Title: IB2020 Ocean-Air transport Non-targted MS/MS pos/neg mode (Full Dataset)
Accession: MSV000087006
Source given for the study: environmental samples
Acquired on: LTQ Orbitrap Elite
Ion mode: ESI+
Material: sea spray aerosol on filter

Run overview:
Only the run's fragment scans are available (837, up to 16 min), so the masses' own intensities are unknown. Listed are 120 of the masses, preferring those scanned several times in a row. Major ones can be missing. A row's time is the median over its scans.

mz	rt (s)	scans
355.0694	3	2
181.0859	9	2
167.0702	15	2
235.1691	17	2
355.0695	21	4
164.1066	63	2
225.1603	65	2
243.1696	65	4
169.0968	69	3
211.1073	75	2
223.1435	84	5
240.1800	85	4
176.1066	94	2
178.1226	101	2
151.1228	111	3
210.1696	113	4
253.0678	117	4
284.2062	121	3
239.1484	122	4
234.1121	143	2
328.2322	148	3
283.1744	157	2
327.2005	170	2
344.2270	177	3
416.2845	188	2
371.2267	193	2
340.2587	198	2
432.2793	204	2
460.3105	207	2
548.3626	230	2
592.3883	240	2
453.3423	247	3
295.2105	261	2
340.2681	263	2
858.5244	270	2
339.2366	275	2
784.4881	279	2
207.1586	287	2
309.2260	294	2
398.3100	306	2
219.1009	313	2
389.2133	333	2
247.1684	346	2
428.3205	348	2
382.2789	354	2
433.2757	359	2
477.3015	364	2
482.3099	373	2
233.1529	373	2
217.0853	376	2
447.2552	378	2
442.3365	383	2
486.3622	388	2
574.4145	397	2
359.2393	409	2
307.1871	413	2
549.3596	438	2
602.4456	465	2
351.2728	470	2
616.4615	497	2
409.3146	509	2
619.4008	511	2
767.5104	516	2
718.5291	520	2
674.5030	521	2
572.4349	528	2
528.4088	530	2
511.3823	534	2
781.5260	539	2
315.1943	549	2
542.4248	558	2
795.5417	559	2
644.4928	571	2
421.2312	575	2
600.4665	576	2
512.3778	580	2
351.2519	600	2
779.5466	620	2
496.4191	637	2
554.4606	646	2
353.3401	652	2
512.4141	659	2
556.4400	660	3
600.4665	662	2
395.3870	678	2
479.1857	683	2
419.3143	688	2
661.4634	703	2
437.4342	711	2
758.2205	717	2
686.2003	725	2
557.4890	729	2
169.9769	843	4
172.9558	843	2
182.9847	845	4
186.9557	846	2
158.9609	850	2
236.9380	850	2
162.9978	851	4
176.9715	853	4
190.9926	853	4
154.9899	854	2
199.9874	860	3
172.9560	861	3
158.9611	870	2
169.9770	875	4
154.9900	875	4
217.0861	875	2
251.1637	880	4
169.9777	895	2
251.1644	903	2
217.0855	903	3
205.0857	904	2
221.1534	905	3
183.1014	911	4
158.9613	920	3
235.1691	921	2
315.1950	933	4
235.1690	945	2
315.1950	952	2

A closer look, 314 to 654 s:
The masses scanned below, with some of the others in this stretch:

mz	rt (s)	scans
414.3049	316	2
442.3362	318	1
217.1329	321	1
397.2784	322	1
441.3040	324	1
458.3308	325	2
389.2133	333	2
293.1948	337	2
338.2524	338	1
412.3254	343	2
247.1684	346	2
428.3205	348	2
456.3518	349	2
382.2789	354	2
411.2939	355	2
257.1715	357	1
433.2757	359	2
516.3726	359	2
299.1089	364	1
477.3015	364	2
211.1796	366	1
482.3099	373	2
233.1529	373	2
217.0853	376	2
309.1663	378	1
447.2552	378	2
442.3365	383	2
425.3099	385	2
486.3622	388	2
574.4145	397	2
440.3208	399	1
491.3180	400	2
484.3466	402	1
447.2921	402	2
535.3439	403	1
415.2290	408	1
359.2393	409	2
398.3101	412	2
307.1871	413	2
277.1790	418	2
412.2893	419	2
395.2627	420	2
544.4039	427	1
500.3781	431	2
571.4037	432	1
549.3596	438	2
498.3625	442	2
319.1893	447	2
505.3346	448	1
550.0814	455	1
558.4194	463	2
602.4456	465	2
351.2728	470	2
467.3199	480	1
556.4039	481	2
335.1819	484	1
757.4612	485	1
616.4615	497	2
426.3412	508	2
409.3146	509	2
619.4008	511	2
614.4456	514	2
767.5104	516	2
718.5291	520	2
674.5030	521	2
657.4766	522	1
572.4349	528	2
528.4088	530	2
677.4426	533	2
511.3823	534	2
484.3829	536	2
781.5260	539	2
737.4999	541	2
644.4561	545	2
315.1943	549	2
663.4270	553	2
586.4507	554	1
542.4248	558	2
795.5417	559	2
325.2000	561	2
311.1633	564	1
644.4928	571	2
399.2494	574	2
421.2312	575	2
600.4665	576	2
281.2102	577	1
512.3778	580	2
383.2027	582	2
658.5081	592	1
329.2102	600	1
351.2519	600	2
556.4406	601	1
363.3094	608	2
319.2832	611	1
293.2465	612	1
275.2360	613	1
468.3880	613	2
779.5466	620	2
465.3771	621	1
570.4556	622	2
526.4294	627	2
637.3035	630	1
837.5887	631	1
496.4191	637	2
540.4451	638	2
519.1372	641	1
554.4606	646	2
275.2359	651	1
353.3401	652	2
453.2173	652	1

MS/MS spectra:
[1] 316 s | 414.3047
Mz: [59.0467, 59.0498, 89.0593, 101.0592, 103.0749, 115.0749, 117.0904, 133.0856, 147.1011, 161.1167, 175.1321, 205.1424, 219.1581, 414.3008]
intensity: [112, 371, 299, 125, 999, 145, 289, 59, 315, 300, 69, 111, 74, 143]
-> Likely formula C19H40O8 ([M+NH4]+, ion C19H44NO8+). Confidence 0.98. Likely class: Organooxygen compounds.
Peaks:
- 59.0498 C3H7O+
- 89.0593 C4H9O2+
- 101.0592 C5H9O2+
- 103.0749 C5H11O2+
- 115.0749 C6H11O2+
- 117.0904 C6H13O2+
- 133.0856 C6H13O3+
- 147.1011 C7H15O3+
- 161.1167 C8H17O3+
- 175.1321 C9H19O3+
- 205.1424 C10H21O4+
- 219.1581 C11H23O4+
- 414.3008 C19H44NO8+ precursor

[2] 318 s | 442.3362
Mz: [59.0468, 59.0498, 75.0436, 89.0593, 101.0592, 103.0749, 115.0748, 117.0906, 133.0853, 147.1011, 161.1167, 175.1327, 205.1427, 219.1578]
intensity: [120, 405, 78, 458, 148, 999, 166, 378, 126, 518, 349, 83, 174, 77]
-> Best ion formula, uncertain: C21H48NO8+. Confidence 0.57.
Structure candidates for C21H44O8 [M+NH4]+, most likely first:
- CCCCCCOCCOCCOCCOCCOCCOCCOCCOC, p=0.08
- PPG (7), CC(O)COC(C)COC(C)COC(C)COC(C)COC(C)COC(C)CO, p=0.03
- none of these, p=0.89
Peaks:
- 59.0498 C3H7O+
- 75.0436 C3H7O2+
- 89.0593 C4H9O2+
- 101.0592 C5H9O2+
- 103.0749 C5H11O2+
- 115.0748 C6H11O2+
- 117.0906 C6H13O2+
- 133.0853 C6H13O3+
- 147.1011 C7H15O3+
- 161.1167 C8H17O3+
- 175.1327 C9H19O3+
- 205.1427 C10H21O4+
- 219.1578 C11H23O4+

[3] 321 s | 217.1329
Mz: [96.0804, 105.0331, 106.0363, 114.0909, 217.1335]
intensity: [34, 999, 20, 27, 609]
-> Likely formula C13H16N2O ([M+H]+, ion C13H17N2O+). Confidence 0.88.
Structure candidates for C13H16N2O [M+H]+, most likely first:
- N-(3,4,5,6-tetrahydro-2H-azepin-7-yl)benzamide, O=C(NC1=NCCCCC1)c1ccccc1, p=0.19
- N-(1-methylpiperidin-2-ylidene)benzamide, CN1CCCCC1=NC(=O)c1ccccc1, p=0.04
- none of these, p=0.77
Peaks:
- 105.0331 C7H5O+
- 217.1335 C13H17N2O+ precursor

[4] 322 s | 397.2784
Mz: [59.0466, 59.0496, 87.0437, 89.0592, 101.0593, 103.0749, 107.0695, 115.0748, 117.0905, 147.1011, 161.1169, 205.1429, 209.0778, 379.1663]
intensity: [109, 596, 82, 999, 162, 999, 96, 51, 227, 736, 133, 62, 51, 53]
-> Likely formula C19H40O8 ([M+H]+, ion C19H41O8+). Confidence 0.85. Likely class: Organooxygen compounds.
Peaks:
- 59.0496 C3H7O+
- 87.0437 C4H7O2+
- 89.0592 C4H9O2+
- 101.0593 C5H9O2+
- 103.0749 C5H11O2+
- 107.0695 C4H11O3+
- 115.0748 C6H11O2+
- 117.0905 C6H13O2+
- 147.1011 C7H15O3+
- 161.1169 C8H17O3+
- 205.1429 C10H21O4+

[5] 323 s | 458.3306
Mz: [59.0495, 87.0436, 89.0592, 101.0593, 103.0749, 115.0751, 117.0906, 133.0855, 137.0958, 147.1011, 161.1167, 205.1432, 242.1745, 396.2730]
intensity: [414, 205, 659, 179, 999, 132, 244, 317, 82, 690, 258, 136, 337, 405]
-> Best ion formula, uncertain: C21H48NO9+. Confidence 0.81. Likely class: Organooxygen compounds.
Peaks:
- 59.0495 C3H7O+
- 87.0436 C4H7O2+
- 89.0592 C4H9O2+
- 101.0593 C5H9O2+
- 103.0749 C5H11O2+
- 115.0751 C6H11O2+
- 117.0906 C6H13O2+
- 133.0855 C6H13O3+
- 137.0958 C9H13O+
- 147.1011 C7H15O3+
- 161.1167 C8H17O3+
- 205.1432 C10H21O4+
- 242.1745 C13H24NO3+

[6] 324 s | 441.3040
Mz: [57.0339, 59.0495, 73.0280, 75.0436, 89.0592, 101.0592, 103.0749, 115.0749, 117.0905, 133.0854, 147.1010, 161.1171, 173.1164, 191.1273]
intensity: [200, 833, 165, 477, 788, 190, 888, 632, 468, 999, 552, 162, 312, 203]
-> Likely formula C21H44O9 ([M+H]+, ion C21H45O9+). Confidence 0.84. Likely class: Organooxygen compounds.
Peaks:
- 57.0339 C3H5O+
- 59.0495 C3H7O+
- 73.0280 C3H5O2+
- 75.0436 C3H7O2+
- 89.0592 C4H9O2+
- 101.0592 C5H9O2+
- 103.0749 C5H11O2+
- 115.0749 C6H11O2+
- 117.0905 C6H13O2+
- 133.0854 C6H13O3+
- 147.1010 C7H15O3+
- 161.1171 C8H17O3+
- 173.1164 C9H17O3+
- 191.1273 C9H19O4+

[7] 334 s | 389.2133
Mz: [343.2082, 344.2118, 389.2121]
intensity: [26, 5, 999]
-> Best ion formula, uncertain: C17H34NaO8+. This scan alone may not settle the call. Confidence 0.76.
Peaks:
- 343.2082 C16H32NaO6+ (CH2O2 lost)
- 389.2121 C17H34NaO8+ precursor

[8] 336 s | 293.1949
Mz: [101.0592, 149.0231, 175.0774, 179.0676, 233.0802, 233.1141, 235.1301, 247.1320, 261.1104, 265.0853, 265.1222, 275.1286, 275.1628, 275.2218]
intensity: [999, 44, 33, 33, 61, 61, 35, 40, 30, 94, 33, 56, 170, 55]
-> Best ion formula, uncertain: C14H29O6+. This scan alone may not settle the call. Confidence 0.74.
Peaks:
- 101.0592 C5H9O2+

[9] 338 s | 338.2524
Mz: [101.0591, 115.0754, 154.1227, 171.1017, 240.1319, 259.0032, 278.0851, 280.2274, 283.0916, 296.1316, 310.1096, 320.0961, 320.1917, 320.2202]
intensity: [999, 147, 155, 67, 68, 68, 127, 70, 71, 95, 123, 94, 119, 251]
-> Best ion formula, uncertain: C16H36NO6+. Another ion of the same compound would help confirm this. Confidence 0.80.
Peaks:
- 101.0591 C5H9O2+
- 115.0754 C6H11O2+
- 154.1227 C9H16NO+
- 171.1017 C9H15O3+

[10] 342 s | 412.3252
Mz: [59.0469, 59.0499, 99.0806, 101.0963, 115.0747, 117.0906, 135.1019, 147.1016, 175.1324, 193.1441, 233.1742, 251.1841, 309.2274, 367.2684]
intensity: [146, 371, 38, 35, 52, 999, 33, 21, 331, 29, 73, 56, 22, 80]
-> Likely formula C20H42O7 ([M+NH4]+, ion C20H46NO7+). Confidence 0.86.
Structure candidates for C20H42O7 [M+NH4]+, most likely first:
- CCOC(C)COC(C)COC(C)COC(C)COC(C)COC(C)CO, p=0.34
- CCOCC(C)OCC(C)OCC(C)OCC(C)OCC(C)OCC(C)O, p=0.25
- none of these, p=0.41
Peaks:
- 115.0747 C6H11O2+
- 117.0906 C6H13O2+
- 175.1324 C9H19O3+
- 251.1841 C12H27O5+
- 367.2684 C18H39O7+ (C2H7N lost)

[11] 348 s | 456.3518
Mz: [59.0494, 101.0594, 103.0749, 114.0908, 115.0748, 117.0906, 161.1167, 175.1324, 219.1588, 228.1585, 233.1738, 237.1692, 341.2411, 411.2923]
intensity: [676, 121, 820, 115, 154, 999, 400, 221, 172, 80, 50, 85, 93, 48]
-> Fragments with one fitting formula: 161.1167 C8H17O3+, 117.0906 C6H13O2+, 115.0748 C6H11O2+, 114.0908 C6H12NO+, 103.0749 C5H11O2+, 101.0594 C5H9O2+, 59.0494 C3H7O+. No confident formula. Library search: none.

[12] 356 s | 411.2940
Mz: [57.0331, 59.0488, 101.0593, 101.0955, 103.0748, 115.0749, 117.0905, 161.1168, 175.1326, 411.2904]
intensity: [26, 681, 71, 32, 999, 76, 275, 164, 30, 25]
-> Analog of PPG (7) (CC(O)COC(C)COC(C)COC(C)COC(C)COC(C)COC(C)CO); mass difference -14.0157, -CH2. That gives C20H42O8 ([M+H]+). The link is tentative.
Peaks:
- 57.0331 C3H5O+
- 59.0488 C3H7O+
- 101.0955 C6H13O+
- 103.0748 C5H11O2+
- 117.0905 C6H13O2+
- 161.1168 C8H17O3+
- 175.1326 C9H19O3+
- 411.2904 C20H43O8+ precursor

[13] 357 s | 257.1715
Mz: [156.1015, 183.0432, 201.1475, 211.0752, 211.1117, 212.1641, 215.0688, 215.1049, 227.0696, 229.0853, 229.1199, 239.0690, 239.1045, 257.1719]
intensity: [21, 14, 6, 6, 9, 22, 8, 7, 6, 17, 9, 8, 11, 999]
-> No confident formula. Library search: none.

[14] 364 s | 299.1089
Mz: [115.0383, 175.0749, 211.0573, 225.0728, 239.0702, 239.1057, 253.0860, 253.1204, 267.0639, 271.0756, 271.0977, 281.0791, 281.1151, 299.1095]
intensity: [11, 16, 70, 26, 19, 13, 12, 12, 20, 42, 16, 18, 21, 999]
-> Tentatively Triethyl citrate, CCOC(=O)CC(O)(CC(=O)OCC)C(=O)OCC (C12H20O7, [M+Na]+).

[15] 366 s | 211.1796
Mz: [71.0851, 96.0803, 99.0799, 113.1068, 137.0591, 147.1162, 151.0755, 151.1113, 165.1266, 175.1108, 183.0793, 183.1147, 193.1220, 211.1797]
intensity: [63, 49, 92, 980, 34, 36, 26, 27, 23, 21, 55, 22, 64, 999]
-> Likely formula C12H22N2O ([M+H]+, ion C12H23N2O+). Confidence 0.88.
Structure candidates for C12H22N2O [M+H]+, most likely first:
- N-(5-cyanopentyl)hexanamide, CCCCCC(=O)NCCCCCC#N, p=0.28
- CC(C)(C)CC(=O)N1CCC2CNCC21, p=0.05
- none of these, p=0.67
Peaks:
- 71.0851 C5H11+
- 96.0803 C6H10N+
- 99.0799 C6H11O+
- 113.1068 C6H13N2+ (C6H10O lost)
- 211.1797 C12H23N2O+ precursor

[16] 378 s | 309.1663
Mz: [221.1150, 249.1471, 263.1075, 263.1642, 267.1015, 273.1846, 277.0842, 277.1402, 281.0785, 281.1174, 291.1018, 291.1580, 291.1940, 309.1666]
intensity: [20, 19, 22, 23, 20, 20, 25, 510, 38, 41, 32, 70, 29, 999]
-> Best ion formula, uncertain: C15H26NaO5+. This scan alone may not settle the call. Confidence 0.69.
Peaks:
- 277.1402 C14H22NaO4+ (CH4O lost)
- 309.1666 C15H26NaO5+ precursor

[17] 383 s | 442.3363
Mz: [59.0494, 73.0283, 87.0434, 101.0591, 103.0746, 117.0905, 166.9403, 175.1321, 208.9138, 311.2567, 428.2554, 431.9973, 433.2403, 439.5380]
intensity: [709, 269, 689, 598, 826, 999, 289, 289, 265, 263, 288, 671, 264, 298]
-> Tentatively PPG (7), CC(O)COC(C)COC(C)COC(C)COC(C)COC(C)COC(C)CO (C21H44O8, [M+NH4]+). Confidence 0.52.
Structure candidates for C21H44O8 [M+NH4]+, most likely first:
- PPG (7), CC(O)COC(C)COC(C)COC(C)COC(C)COC(C)COC(C)CO, p=0.52
- OCCCOCCCOCCCOCCCOCCCOCCCOCCCO, p=0.08
- none of these, p=0.40
Peaks:
- 59.0494 C3H7O+
- 73.0283 C3H5O2+
- 87.0434 C4H7O2+
- 101.0591 C5H9O2+
- 103.0746 C5H11O2+
- 117.0905 C6H13O2+
- 175.1321 C9H19O3+
- 311.2567 C19H35O3+

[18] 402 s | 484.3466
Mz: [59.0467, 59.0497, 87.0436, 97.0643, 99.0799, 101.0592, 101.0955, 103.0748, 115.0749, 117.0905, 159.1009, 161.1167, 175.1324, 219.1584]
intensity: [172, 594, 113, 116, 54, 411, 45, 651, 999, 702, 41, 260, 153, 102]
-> Likely formula C23H46O9 ([M+NH4]+, ion C23H50NO9+). Confidence 0.74.
Peaks:
- 59.0497 C3H7O+
- 87.0436 C4H7O2+
- 97.0643 C6H9O+
- 99.0799 C6H11O+
- 101.0592 C5H9O2+
- 101.0955 C6H13O+
- 103.0748 C5H11O2+
- 115.0749 C6H11O2+
- 117.0905 C6H13O2+
- 159.1009 C8H15O3+
- 161.1167 C8H17O3+
- 175.1324 C9H19O3+
- 219.1584 C11H23O4+

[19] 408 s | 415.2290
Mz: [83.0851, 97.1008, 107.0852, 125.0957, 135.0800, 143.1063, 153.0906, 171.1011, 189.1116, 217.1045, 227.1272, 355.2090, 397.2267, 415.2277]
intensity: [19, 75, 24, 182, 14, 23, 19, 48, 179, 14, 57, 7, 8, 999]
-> Formula candidates: C19H36NaO8+, score 0.52. The first would be C19H36O8 as [M+Na]+. Under C19H36NaO8+: fragments: 227.1272 C12H19O4+, 217.1045 C8H18NaO5+, 189.1116 C9H17O4+, 171.1011 C9H15O3+, 153.0906 C9H13O2+, 143.1063 C8H15O2+, 135.0800 C9H11O+, 125.0957 C8H13O+, 107.0852 C8H11+, 97.1008 C7H13+, 83.0851 C6H11+. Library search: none.

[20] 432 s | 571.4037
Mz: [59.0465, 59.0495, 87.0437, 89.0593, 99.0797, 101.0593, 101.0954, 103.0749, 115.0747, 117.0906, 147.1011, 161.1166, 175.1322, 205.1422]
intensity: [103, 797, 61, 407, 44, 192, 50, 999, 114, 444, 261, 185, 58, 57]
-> Ion formula C28H59O11+; adduct and structure open. Confidence 0.96.
Peaks:
- 59.0495 C3H7O+
- 87.0437 C4H7O2+
- 89.0593 C4H9O2+
- 99.0797 C6H11O+
- 101.0593 C5H9O2+
- 101.0954 C6H13O+
- 103.0749 C5H11O2+
- 115.0747 C6H11O2+
- 117.0906 C6H13O2+
- 147.1011 C7H15O3+
- 161.1166 C8H17O3+
- 175.1322 C9H19O3+
- 205.1422 C10H21O4+

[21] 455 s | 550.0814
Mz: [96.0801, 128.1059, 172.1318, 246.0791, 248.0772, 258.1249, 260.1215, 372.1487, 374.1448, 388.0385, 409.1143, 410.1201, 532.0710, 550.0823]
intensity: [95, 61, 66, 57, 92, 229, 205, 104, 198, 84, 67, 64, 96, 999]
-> Ion C18H19F2KN9O5S+; neutral C18H19F2N9O5S, RDBE 13; structure open.
Peaks:
- 96.0801 C6H10N+
- 128.1059 C7H14NO+
- 372.1487 C16H16F2N9+
- 409.1143 C15H19N7O5S+•
- 410.1201 C16H18F2N7O2S+
- 532.0710 C18H17F2KN9O4S+ (H2O lost)
- 550.0823 C18H19F2KN9O5S+ precursor

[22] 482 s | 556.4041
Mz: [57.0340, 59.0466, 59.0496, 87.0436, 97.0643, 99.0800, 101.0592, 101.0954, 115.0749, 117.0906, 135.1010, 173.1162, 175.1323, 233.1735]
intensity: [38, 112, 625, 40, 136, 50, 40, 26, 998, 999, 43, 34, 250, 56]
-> Likely formula C27H54O10 ([M+NH4]+, ion C27H58NO10+). Confidence 0.86.
Peaks:
- 59.0496 C3H7O+
- 87.0436 C4H7O2+
- 97.0643 C6H9O+
- 99.0800 C6H11O+
- 115.0749 C6H11O2+
- 117.0906 C6H13O2+
- 135.1010 C6H15O3+
- 175.1323 C9H19O3+
- 233.1735 C12H25O4+

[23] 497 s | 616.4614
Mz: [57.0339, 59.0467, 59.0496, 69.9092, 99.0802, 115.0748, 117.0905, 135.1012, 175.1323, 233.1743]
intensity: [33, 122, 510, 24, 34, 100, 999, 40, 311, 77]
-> Tentatively PPG (10), CC(O)COC(C)COC(C)COC(C)COC(C)COC(C)COC(C)COC(C)COC(C)COC(C)CO (C30H62O11, [M+NH4]+). Confidence 0.65.
Structure candidates for C30H62O11 [M+NH4]+, most likely first:
- PPG (10), CC(O)COC(C)COC(C)COC(C)COC(C)COC(C)COC(C)COC(C)COC(C)COC(C)CO, p=0.65
- CC(O)COC(C)COC(C)COC(C)COC(C)COCC(C)OCC(C)OCC(C)OCC(C)OCC(C)O, p=0.07
- none of these, p=0.28
Peaks:
- 59.0496 C3H7O+
- 115.0748 C6H11O2+
- 117.0905 C6H13O2+
- 175.1323 C9H19O3+
- 233.1743 C12H25O4+

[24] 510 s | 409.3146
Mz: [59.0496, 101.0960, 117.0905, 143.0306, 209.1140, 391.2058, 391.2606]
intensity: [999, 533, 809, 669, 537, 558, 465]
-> Likely formula C21H44O7 ([M+H]+, ion C21H45O7+). Confidence 0.73.
Structure candidates for C21H44O7 [M+H]+, most likely first:
- CC(O)COC(C)COC(C)COC(C)COC(C)COC(C)COC(C)C (in silico), p=0.14
- CC(C)OC(C)COC(C)COC(C)COC(C)COC(C)COC(C)CO, p=0.06
- none of these, p=0.80
Peaks:
- 59.0496 C3H7O+
- 101.0960 C6H13O+
- 117.0905 C6H13O2+

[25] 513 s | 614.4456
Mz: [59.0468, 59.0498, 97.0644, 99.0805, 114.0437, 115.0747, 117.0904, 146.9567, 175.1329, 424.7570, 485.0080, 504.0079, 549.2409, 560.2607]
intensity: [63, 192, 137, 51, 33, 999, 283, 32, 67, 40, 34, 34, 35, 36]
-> Likely formula C30H60O11 ([M+NH4]+, ion C30H64NO11+). This scan alone may not settle the call. Confidence 0.82.
Peaks:
- 59.0498 C3H7O+
- 97.0644 C6H9O+
- 99.0805 C6H11O+
- 115.0747 C6H11O2+
- 117.0904 C6H13O2+
- 175.1329 C9H19O3+

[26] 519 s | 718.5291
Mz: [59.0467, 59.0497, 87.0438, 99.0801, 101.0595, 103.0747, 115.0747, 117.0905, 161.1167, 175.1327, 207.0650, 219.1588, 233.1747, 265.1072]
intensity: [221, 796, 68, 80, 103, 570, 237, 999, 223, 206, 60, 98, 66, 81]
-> Likely formula C35H72O13 ([M+NH4]+, ion C35H76NO13+). Confidence 0.73.
Peaks:
- 59.0497 C3H7O+
- 87.0438 C4H7O2+
- 99.0801 C6H11O+
- 101.0595 C5H9O2+
- 103.0747 C5H11O2+
- 115.0747 C6H11O2+
- 117.0905 C6H13O2+
- 161.1167 C8H17O3+
- 175.1327 C9H19O3+
- 207.0650 C11H11O4+
- 219.1588 C11H23O4+
- 233.1747 C12H25O4+

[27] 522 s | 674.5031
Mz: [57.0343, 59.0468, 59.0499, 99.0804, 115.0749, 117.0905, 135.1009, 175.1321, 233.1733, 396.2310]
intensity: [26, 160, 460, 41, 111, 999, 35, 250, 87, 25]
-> Likely PPG (11), CC(O)COC(C)COC(C)COC(C)COC(C)COC(C)COC(C)COC(C)COC(C)COC(C)COC(C)CO (C33H68O12, [M+NH4]+). Confidence 0.88.
Structure candidates for C33H68O12 [M+NH4]+, most likely first:
- PPG (11), CC(O)COC(C)COC(C)COC(C)COC(C)COC(C)COC(C)COC(C)COC(C)COC(C)COC(C)CO, p=0.88
- none of these, p=0.12
Peaks:
- 59.0499 C3H7O+
- 99.0804 C6H11O+
- 115.0749 C6H11O2+
- 117.0905 C6H13O2+
- 175.1321 C9H19O3+
- 233.1733 C12H25O4+

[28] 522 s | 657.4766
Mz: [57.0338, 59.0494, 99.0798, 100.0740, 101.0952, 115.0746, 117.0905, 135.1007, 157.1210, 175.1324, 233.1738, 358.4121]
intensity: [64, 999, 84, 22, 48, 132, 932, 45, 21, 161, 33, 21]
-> Elutes with scan 27, and together they fit one molecule, C33H68O12, as [M+NH4]+ there and [M+H]+ here. PPG (11), CC(O)COC(C)COC(C)COC(C)COC(C)COC(C)COC(C)COC(C)COC(C)COC(C)COC(C)CO; C33H68O12, [M+H]+. No standard was run. Confidence 0.92.
Structure candidates for C33H68O12 [M+H]+, most likely first:
- PPG (11), CC(O)COC(C)COC(C)COC(C)COC(C)COC(C)COC(C)COC(C)COC(C)COC(C)COC(C)CO, p=0.92
- none of these, p=0.08
Peaks:
- 57.0338 C3H5O+
- 59.0494 C3H7O+
- 99.0798 C6H11O+
- 101.0952 C6H13O+
- 115.0746 C6H11O2+
- 117.0905 C6H13O2+
- 135.1007 C6H15O3+
- 175.1324 C9H19O3+

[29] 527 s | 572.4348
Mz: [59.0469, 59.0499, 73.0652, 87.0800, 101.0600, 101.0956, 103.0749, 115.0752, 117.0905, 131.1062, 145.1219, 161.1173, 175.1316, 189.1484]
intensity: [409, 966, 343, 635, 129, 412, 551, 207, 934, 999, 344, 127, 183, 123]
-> Likely formula C28H58O10 ([M+NH4]+, ion C28H62NO10+). Confidence 0.79.
Peaks:
- 59.0499 C3H7O+
- 73.0652 C4H9O+
- 87.0800 C5H11O+
- 101.0600 C5H9O2+
- 101.0956 C6H13O+
- 103.0749 C5H11O2+
- 115.0752 C6H11O2+
- 117.0905 C6H13O2+
- 131.1062 C7H15O2+
- 145.1219 C8H17O2+
- 161.1173 C8H17O3+
- 175.1316 C9H19O3+
- 189.1484 C10H21O3+

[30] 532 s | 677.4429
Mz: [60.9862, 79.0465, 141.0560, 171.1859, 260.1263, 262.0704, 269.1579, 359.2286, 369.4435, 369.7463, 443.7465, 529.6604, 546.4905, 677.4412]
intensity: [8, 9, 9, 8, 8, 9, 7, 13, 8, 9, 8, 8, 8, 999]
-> Ion formula C33H66NaO12+; adduct and structure open. Another ion of the same compound would help confirm this.

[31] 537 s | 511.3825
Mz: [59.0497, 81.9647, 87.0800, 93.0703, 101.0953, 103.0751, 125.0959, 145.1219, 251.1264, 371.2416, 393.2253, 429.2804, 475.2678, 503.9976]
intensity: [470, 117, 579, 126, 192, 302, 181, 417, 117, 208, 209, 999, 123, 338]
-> Best ion formula, uncertain: C26H55O9+.

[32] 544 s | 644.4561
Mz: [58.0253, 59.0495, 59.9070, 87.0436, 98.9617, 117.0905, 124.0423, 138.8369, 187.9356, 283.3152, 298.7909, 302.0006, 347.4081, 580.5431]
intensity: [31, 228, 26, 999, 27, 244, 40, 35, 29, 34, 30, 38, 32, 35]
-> Best ion formula, uncertain: C31H66NO12+. This scan alone may not settle the call. Confidence 0.81.
Peaks:
- 59.0495 C3H7O+
- 87.0436 C4H7O2+
- 117.0905 C6H13O2+

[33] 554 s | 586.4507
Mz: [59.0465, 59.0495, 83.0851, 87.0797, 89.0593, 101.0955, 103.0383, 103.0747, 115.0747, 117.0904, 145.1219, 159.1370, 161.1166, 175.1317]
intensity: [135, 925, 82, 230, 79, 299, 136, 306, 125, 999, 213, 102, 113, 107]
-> Likely formula C29H60O10 ([M+NH4]+, ion C29H64NO10+). Confidence 0.92.
Structure candidates for C29H60O10 [M+NH4]+, most likely first:
- CCOCC(C)OCC(C)OCC(C)OCC(C)OCC(C)OCC(C)OCC(C)OCC(C)OCC(C)O, p=0.08
- CCOC(C)COC(C)COC(C)COC(C)COC(C)COC(C)COC(C)COC(C)COC(C)CO, p=0.06
- none of these, p=0.86
Peaks:
- 59.0495 C3H7O+
- 83.0851 C6H11+
- 87.0797 C5H11O+
- 89.0593 C4H9O2+
- 101.0955 C6H13O+
- 103.0383 C4H7O3+
- 103.0747 C5H11O2+
- 115.0747 C6H11O2+
- 117.0904 C6H13O2+
- 145.1219 C8H17O2+
- 159.1370 C9H19O2+
- 161.1166 C8H17O3+
- 175.1317 C9H19O3+

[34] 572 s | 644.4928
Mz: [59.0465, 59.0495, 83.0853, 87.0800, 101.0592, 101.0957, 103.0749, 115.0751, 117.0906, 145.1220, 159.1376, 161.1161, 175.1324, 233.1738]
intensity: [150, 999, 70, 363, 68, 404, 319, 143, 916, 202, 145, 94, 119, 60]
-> Likely formula C32H66O11 ([M+NH4]+, ion C32H70NO11+). Confidence 0.85. Likely class: Organooxygen compounds. This scan alone may not settle the call.
Structure candidates for C32H66O11 [M+NH4]+, most likely first:
- CCCCCCCCCCCCOCCOCCOCCOCCOCCOCCOCCOCCOCCOCCO, p=0.43
- none of these, p=0.57
Peaks:
- 59.0495 C3H7O+
- 83.0853 C6H11+
- 87.0800 C5H11O+
- 101.0592 C5H9O2+
- 101.0957 C6H13O+
- 103.0749 C5H11O2+
- 115.0751 C6H11O2+
- 117.0906 C6H13O2+
- 145.1220 C8H17O2+
- 159.1376 C9H19O2+
- 161.1161 C8H17O3+
- 175.1324 C9H19O3+
- 233.1738 C12H25O4+

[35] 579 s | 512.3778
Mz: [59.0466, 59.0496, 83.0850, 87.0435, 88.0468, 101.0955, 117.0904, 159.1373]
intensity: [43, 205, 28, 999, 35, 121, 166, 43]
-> Best ion formula, uncertain: C25H54NO9+. Another ion of the same compound would help confirm this. Confidence 0.67.
Peaks:
- 59.0496 C3H7O+
- 87.0435 C4H7O2+
- 101.0955 C6H13O+
- 117.0904 C6H13O2+
- 159.1373 C9H19O2+

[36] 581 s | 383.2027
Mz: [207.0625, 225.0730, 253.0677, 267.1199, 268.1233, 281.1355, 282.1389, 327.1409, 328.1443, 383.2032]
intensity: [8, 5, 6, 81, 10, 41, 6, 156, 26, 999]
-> Likely Tributyl citrate, CCCCOC(=O)CC(O)(CC(=O)OCCCC)C(=O)OCCCC (C18H32O7, [M+Na]+). Confidence 0.86. Likely class: Carboxylic acids and derivatives.
Structure candidates for C18H32O7 [M+Na]+, most likely first:
- Tributyl citrate, CCCCOC(=O)CC(O)(CC(=O)OCCCC)C(=O)OCCCC, p=0.86
- tris(2-methylpropyl) 2-hydroxypropane-1,2,3-tricarboxylate, CC(C)COC(=O)CC(O)(CC(=O)OCC(C)C)C(=O)OCC(C)C, p=0.06
- none of these, p=0.08
Peaks:
- 207.0625 C9H12NaO4+
- 267.1199 C12H20NaO5+
- 281.1355 C13H22NaO5+
- 327.1409 C14H24NaO7+ (C4H8 lost)
- 383.2032 C18H32NaO7+ precursor

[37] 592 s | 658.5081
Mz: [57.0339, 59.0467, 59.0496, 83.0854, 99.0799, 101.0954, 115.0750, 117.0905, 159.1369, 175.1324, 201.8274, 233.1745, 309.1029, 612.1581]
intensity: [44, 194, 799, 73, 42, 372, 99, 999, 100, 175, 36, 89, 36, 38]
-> Likely formula C33H68O11 ([M+NH4]+, ion C33H72NO11+). Confidence 0.95.
Structure candidates for C33H68O11 [M+NH4]+, most likely first:
- CCCOC(C)COC(C)COC(C)COC(C)COC(C)COC(C)COC(C)COC(C)COC(C)COC(C)CO, p=0.27
- CC(O)COC(C)COC(C)COC(C)COC(C)COC(C)COC(C)COC(C)COC(C)COC(C)COC(C)C (in silico), p=0.13
- none of these, p=0.60
Peaks:
- 57.0339 C3H5O+
- 59.0496 C3H7O+
- 83.0854 C6H11+
- 99.0799 C6H11O+
- 101.0954 C6H13O+
- 115.0750 C6H11O2+
- 117.0905 C6H13O2+
- 159.1369 C9H19O2+
- 175.1324 C9H19O3+
- 233.1745 C12H25O4+

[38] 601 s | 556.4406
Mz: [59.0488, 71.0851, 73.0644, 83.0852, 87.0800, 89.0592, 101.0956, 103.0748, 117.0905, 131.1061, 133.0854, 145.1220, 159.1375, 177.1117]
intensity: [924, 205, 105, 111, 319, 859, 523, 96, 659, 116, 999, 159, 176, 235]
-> Likely formula C28H58O9 ([M+NH4]+, ion C28H62NO9+). Confidence 0.99.
Structure candidates for C28H58O9 [M+NH4]+, most likely first:
- Octaethylene glycol monododecyl ether, CCCCCCCCCCCCOCCOCCOCCOCCOCCOCCOCCOCCO, p=0.41
- CCCCCCCCCCOCC(C)OCC(C)OCCOCCOCCOCCOCCOCCO, p=0.17
- CCCCCCCCCCCOCC(C)OCCOCCOCCOCCOCCOCCOCCO, p=0.06
- CCCCCCCCOCC(C)OCC(C)OCC(C)OCC(C)OCCOCCOCCOCCO (in silico), p=0.03
- none of these, p=0.33
Peaks:
- 59.0488 C3H7O+
- 71.0851 C5H11+
- 73.0644 C4H9O+
- 83.0852 C6H11+
- 87.0800 C5H11O+
- 89.0592 C4H9O2+
- 101.0956 C6H13O+
- 103.0748 C5H11O2+
- 117.0905 C6H13O2+
- 131.1061 C7H15O2+
- 133.0854 C6H13O3+
- 145.1220 C8H17O2+
- 159.1375 C9H19O2+
- 177.1117 C8H17O4+

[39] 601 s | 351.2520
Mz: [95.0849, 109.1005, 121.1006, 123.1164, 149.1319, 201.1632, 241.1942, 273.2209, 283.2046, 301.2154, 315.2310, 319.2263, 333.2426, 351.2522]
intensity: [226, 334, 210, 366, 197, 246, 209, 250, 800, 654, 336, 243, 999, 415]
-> Likely formula C21H34O4 ([M+H]+, ion C21H35O4+). Confidence 0.93.
Peaks:
- 95.0849 C7H11+
- 109.1005 C8H13+
- 121.1006 C9H13+
- 123.1164 C9H15+
- 149.1319 C11H17+
- 201.1632 C15H21+
- 241.1942 C18H25+
- 273.2209 C19H29O+ (C2H6O3 lost)
- 283.2046 C20H27O+
- 301.2154 C20H29O2+
- 315.2310 C21H31O2+ (2 H2O lost)
- 319.2263 C20H31O3+ (CH4O lost)
- 351.2522 C21H35O4+ precursor

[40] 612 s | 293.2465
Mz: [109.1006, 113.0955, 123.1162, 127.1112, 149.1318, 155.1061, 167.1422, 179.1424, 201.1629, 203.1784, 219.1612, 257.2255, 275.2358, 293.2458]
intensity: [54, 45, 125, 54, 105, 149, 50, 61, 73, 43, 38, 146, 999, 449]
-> Likely formula C19H32O2 ([M+H]+, ion C19H33O2+). Confidence 0.90.
Peaks:
- 109.1006 C8H13+
- 113.0955 C7H13O+
- 123.1162 C9H15+
- 127.1112 C8H15O+
- 149.1318 C11H17+
- 155.1061 C9H15O2+
- 167.1422 C11H19O+
- 179.1424 C12H19O+
- 203.1784 C15H23+ (C4H10O2 lost)
- 257.2255 C19H29+ (2 H2O lost)
- 275.2358 C19H31O+ (H2O lost)
- 293.2458 C19H33O2+ precursor

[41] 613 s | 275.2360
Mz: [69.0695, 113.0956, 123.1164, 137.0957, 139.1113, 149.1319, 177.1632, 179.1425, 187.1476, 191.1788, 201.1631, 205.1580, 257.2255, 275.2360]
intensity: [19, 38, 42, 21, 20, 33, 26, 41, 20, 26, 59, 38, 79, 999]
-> Comes out with scan 40, and the two masses fit one molecule, C19H32O2, as [M+H]+ there and [M+H-H2O]+ here. So this ion is probably C19H31O+.
Peaks:
- 69.0695 C5H9+
- 113.0956 C7H13O+
- 123.1164 C9H15+
- 137.0957 C9H13O+
- 139.1113 C9H15O+
- 149.1319 C11H17+
- 177.1632 C13H21+ (C6H10O lost)
- 179.1425 C12H19O+ (C7H12 lost)
- 187.1476 C14H19+ (C5H12O lost)
- 191.1788 C14H23+ (C5H8O lost)
- 201.1631 C15H21+ (C4H10O lost)
- 205.1580 C14H21O+ (C5H10 lost)
- 257.2255 C19H29+ (H2O lost)
- 275.2360 C19H31O+ precursor

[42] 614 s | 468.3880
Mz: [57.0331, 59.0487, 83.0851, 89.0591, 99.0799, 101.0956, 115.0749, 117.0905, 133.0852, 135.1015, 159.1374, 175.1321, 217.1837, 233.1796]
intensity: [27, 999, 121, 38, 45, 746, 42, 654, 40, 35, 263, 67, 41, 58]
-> Likely formula C24H50O7 ([M+NH4]+, ion C24H54NO7+). Confidence 0.89.
Peaks:
- 59.0487 C3H7O+
- 83.0851 C6H11+
- 99.0799 C6H11O+
- 101.0956 C6H13O+
- 115.0749 C6H11O2+
- 117.0905 C6H13O2+
- 159.1374 C9H19O2+
- 175.1321 C9H19O3+

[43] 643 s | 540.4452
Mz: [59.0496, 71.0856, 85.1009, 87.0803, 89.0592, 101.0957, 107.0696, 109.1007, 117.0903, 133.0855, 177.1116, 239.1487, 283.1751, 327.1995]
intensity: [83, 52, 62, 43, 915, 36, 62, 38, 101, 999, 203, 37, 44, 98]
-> [M+NH4]+ of C28H58O8; a weak lead is CCCCCCCCCCCCCCOCCOCCOCCOCCOCCOCCOCCO or something close to it. Confidence 0.57.
Peaks:
- 59.0496 C3H7O+
- 71.0856 C5H11+
- 85.1009 C6H13+
- 87.0803 C5H11O+
- 107.0696 C4H11O3+
- 117.0903 C6H13O2+
- 283.1751 C12H27O7+
- 327.1995 C14H31O8+

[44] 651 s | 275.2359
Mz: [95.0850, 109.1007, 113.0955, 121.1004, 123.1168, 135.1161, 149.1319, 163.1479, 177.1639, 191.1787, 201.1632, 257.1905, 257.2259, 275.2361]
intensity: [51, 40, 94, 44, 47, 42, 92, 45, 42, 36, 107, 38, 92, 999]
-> Ion formula C19H31O+; adduct and structure open. Confidence 1.00.
Peaks:
- 95.0850 C7H11+
- 109.1007 C8H13+
- 113.0955 C7H13O+
- 121.1004 C9H13+
- 123.1168 C9H15+
- 135.1161 C10H15+
- 149.1319 C11H17+
- 163.1479 C12H19+
- 177.1639 C13H21+ (C6H10O lost)
- 191.1787 C14H23+ (C5H8O lost)
- 201.1632 C15H21+ (C4H10O lost)
- 257.2259 C19H29+ (H2O lost)
- 275.2361 C19H31O+ precursor

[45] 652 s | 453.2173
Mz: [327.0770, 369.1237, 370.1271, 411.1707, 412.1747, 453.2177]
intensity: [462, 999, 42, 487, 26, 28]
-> Likely formula C27H33O4P ([M+H]+, ion C27H34O4P+). Confidence 0.99.
Structure candidates for C27H33O4P [M+H]+, most likely first:
- Tris(4-isopropylphenyl) phosphate, CC(C)c1ccc(OP(=O)(Oc2ccc(C(C)C)cc2)Oc2ccc(C(C)C)cc2)cc1, p=0.23
- Tris(2-isopropylphenyl) phosphate, CC(C)c1ccccc1OP(=O)(Oc1ccccc1C(C)C)Oc1ccccc1C(C)C, p=0.11
- none of these, p=0.66
Peaks:
- 327.0770 C18H16O4P+
- 369.1237 C21H22O4P+ (C6H12 lost)
- 411.1707 C24H28O4P+ (C3H6 lost)
- 453.2177 C27H34O4P+ precursor

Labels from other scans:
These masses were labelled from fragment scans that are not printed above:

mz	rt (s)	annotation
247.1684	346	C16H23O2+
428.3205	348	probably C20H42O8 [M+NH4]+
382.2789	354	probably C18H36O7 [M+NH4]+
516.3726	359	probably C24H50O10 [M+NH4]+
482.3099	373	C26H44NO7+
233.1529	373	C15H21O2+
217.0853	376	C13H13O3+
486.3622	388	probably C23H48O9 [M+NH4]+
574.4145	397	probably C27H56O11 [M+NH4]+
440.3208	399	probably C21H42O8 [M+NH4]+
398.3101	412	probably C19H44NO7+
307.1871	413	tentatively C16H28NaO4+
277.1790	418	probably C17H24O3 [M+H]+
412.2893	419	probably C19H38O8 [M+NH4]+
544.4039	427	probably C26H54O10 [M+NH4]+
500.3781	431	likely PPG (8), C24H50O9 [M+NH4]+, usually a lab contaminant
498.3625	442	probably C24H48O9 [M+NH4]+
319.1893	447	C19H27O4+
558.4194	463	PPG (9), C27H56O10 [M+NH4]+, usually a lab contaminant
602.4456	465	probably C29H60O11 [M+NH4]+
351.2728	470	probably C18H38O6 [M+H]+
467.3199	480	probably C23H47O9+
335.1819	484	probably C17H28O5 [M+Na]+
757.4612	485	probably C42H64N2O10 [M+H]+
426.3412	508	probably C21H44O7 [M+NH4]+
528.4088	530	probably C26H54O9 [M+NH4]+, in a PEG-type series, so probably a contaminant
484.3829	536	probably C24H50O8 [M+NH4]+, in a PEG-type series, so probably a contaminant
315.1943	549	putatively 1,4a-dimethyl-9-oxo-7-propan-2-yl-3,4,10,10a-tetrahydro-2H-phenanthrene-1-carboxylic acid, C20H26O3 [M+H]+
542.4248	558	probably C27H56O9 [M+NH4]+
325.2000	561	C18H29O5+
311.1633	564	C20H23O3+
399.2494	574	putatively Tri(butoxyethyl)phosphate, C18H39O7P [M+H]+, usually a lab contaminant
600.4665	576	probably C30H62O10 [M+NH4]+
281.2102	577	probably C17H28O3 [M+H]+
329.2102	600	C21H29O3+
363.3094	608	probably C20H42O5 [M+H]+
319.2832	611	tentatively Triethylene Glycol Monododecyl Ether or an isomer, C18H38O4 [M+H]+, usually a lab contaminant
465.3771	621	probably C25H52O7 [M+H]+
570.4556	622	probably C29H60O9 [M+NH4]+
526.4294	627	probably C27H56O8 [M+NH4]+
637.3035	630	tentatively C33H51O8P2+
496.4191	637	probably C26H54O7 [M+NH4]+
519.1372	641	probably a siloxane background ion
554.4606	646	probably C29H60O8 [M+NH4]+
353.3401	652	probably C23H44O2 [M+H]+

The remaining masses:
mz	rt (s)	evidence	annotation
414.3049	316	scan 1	probably C19H40O8 [M+NH4]+
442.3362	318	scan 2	tentatively C21H48NO8+
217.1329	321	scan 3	probably C13H16N2O [M+H]+
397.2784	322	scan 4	probably C19H40O8 [M+H]+
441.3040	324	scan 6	probably C21H44O9 [M+H]+
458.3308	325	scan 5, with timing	probably [M+NH4]+ of the molecule that gives 441.3040 (C21H44O9)
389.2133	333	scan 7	tentatively C17H34NaO8+
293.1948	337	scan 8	tentatively C14H29O6+
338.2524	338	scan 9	tentatively C16H36NO6+
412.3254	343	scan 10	probably C20H42O7 [M+NH4]+
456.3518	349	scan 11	no label
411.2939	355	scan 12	probably C20H42O8 [M+H]+
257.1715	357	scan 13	no label
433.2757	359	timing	probably [M+Na]+ of the molecule that gives 411.2939 (C20H42O8)
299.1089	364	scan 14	tentatively Triethyl citrate, C12H20O7 [M+Na]+, usually a lab contaminant
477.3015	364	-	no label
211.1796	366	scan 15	probably C12H22N2O [M+H]+
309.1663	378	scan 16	tentatively C15H26NaO5+
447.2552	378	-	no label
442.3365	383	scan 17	tentatively PPG (7), C21H44O8 [M+NH4]+, usually a lab contaminant
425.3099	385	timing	probably [M+H]+ of the molecule that gives 442.3365 (tentatively PPG (7)), usually a lab contaminant
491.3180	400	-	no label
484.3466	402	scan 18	probably C23H46O9 [M+NH4]+
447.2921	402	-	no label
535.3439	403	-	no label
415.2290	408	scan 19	no label
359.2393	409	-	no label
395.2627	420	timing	probably [M+H]+ of the molecule that gives 412.2893 (C19H38O8)
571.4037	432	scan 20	C28H59O11+
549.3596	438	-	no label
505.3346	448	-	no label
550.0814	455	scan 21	C18H19F2KN9O5S+
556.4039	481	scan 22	probably C27H54O10 [M+NH4]+
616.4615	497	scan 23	tentatively PPG (10), C30H62O11 [M+NH4]+, usually a lab contaminant
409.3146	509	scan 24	probably C21H44O7 [M+H]+
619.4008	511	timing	probably [M+Na]+ of the molecule that gives 614.4456 (C30H60O11)
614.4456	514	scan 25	probably C30H60O11 [M+NH4]+
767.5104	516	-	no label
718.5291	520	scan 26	probably C35H72O13 [M+NH4]+
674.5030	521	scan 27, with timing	probably [M+NH4]+ of the molecule that gives 657.4766 (PPG (11)), usually a lab contaminant
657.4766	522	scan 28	PPG (11), C33H68O12 [M+H]+, usually a lab contaminant
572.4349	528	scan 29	probably C28H58O10 [M+NH4]+, in a PEG-type series, so probably a contaminant
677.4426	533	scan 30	probably C33H66NaO12+
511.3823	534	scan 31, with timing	probably [M+H]+ of the molecule that gives 528.4088 (C26H54O9), in a PEG-type series, so probably a contaminant
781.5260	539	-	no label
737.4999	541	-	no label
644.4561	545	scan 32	tentatively C31H66NO12+
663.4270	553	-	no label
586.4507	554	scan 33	probably C29H60O10 [M+NH4]+
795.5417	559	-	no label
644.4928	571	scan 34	probably C32H66O11 [M+NH4]+
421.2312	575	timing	probably [M+Na]+ of the molecule that gives 399.2494 (putatively Tri(butoxyethyl)phosphate), usually a lab contaminant
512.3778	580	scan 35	tentatively C25H54NO9+
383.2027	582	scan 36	likely Tributyl citrate, C18H32O7 [M+Na]+, usually a lab contaminant
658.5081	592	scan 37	probably C33H68O11 [M+NH4]+
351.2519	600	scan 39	probably C21H34O4 [M+H]+
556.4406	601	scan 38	probably C28H58O9 [M+NH4]+
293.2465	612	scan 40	probably C19H32O2 [M+H]+
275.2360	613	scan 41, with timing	probably [M+H-H2O]+ of the molecule that gives 293.2465 (C19H32O2)
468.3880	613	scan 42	probably C24H50O7 [M+NH4]+
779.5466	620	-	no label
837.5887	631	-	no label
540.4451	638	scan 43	tentatively CCCCCCCCCCCCCCOCCOCCOCCOCCOCCOCCOCCO or an isomer, C28H58O8 [M+NH4]+, usually a lab contaminant
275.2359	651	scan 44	C19H31O+
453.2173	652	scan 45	probably C27H33O4P [M+H]+

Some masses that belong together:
- At 324 s, 2 masses probably come from one molecule, C21H44O9: 441.3040 [M+H]+ and 458.3308 [M+NH4]+.
- At 355 s, 2 masses probably come from one molecule, C20H42O8: 411.2939 [M+H]+ and 433.2757 [M+Na]+.
- At 383 s, 2 masses probably come from one molecule, tentatively PPG (7) (C21H44O8), usually a lab contaminant: 442.3365 [M+NH4]+ and 425.3099 [M+H]+.
- At 419 s, 2 masses probably come from one molecule, C19H38O8: 412.2893 [M+NH4]+ and 395.2627 [M+H]+.
- At 514 s, 2 masses probably come from one molecule, C30H60O11: 614.4456 [M+NH4]+ and 619.4008 [M+Na]+.
- At 522 s, 2 masses probably come from one molecule, PPG (11) (C33H68O12), usually a lab contaminant: 657.4766 [M+H]+ and 674.5030 [M+NH4]+.
- At 530 s, 2 masses probably come from one molecule, C26H54O9, in a PEG-type series, so probably a contaminant: 528.4088 [M+NH4]+ and 511.3823 [M+H]+.
- At 574 s, 2 masses probably come from one molecule, putatively Tri(butoxyethyl)phosphate (C18H39O7P), usually a lab contaminant: 399.2494 [M+H]+ and 421.2312 [M+Na]+.
- At 612 s, 2 masses probably come from one molecule, C19H32O2: 293.2465 [M+H]+ and 275.2360 [M+H-H2O]+.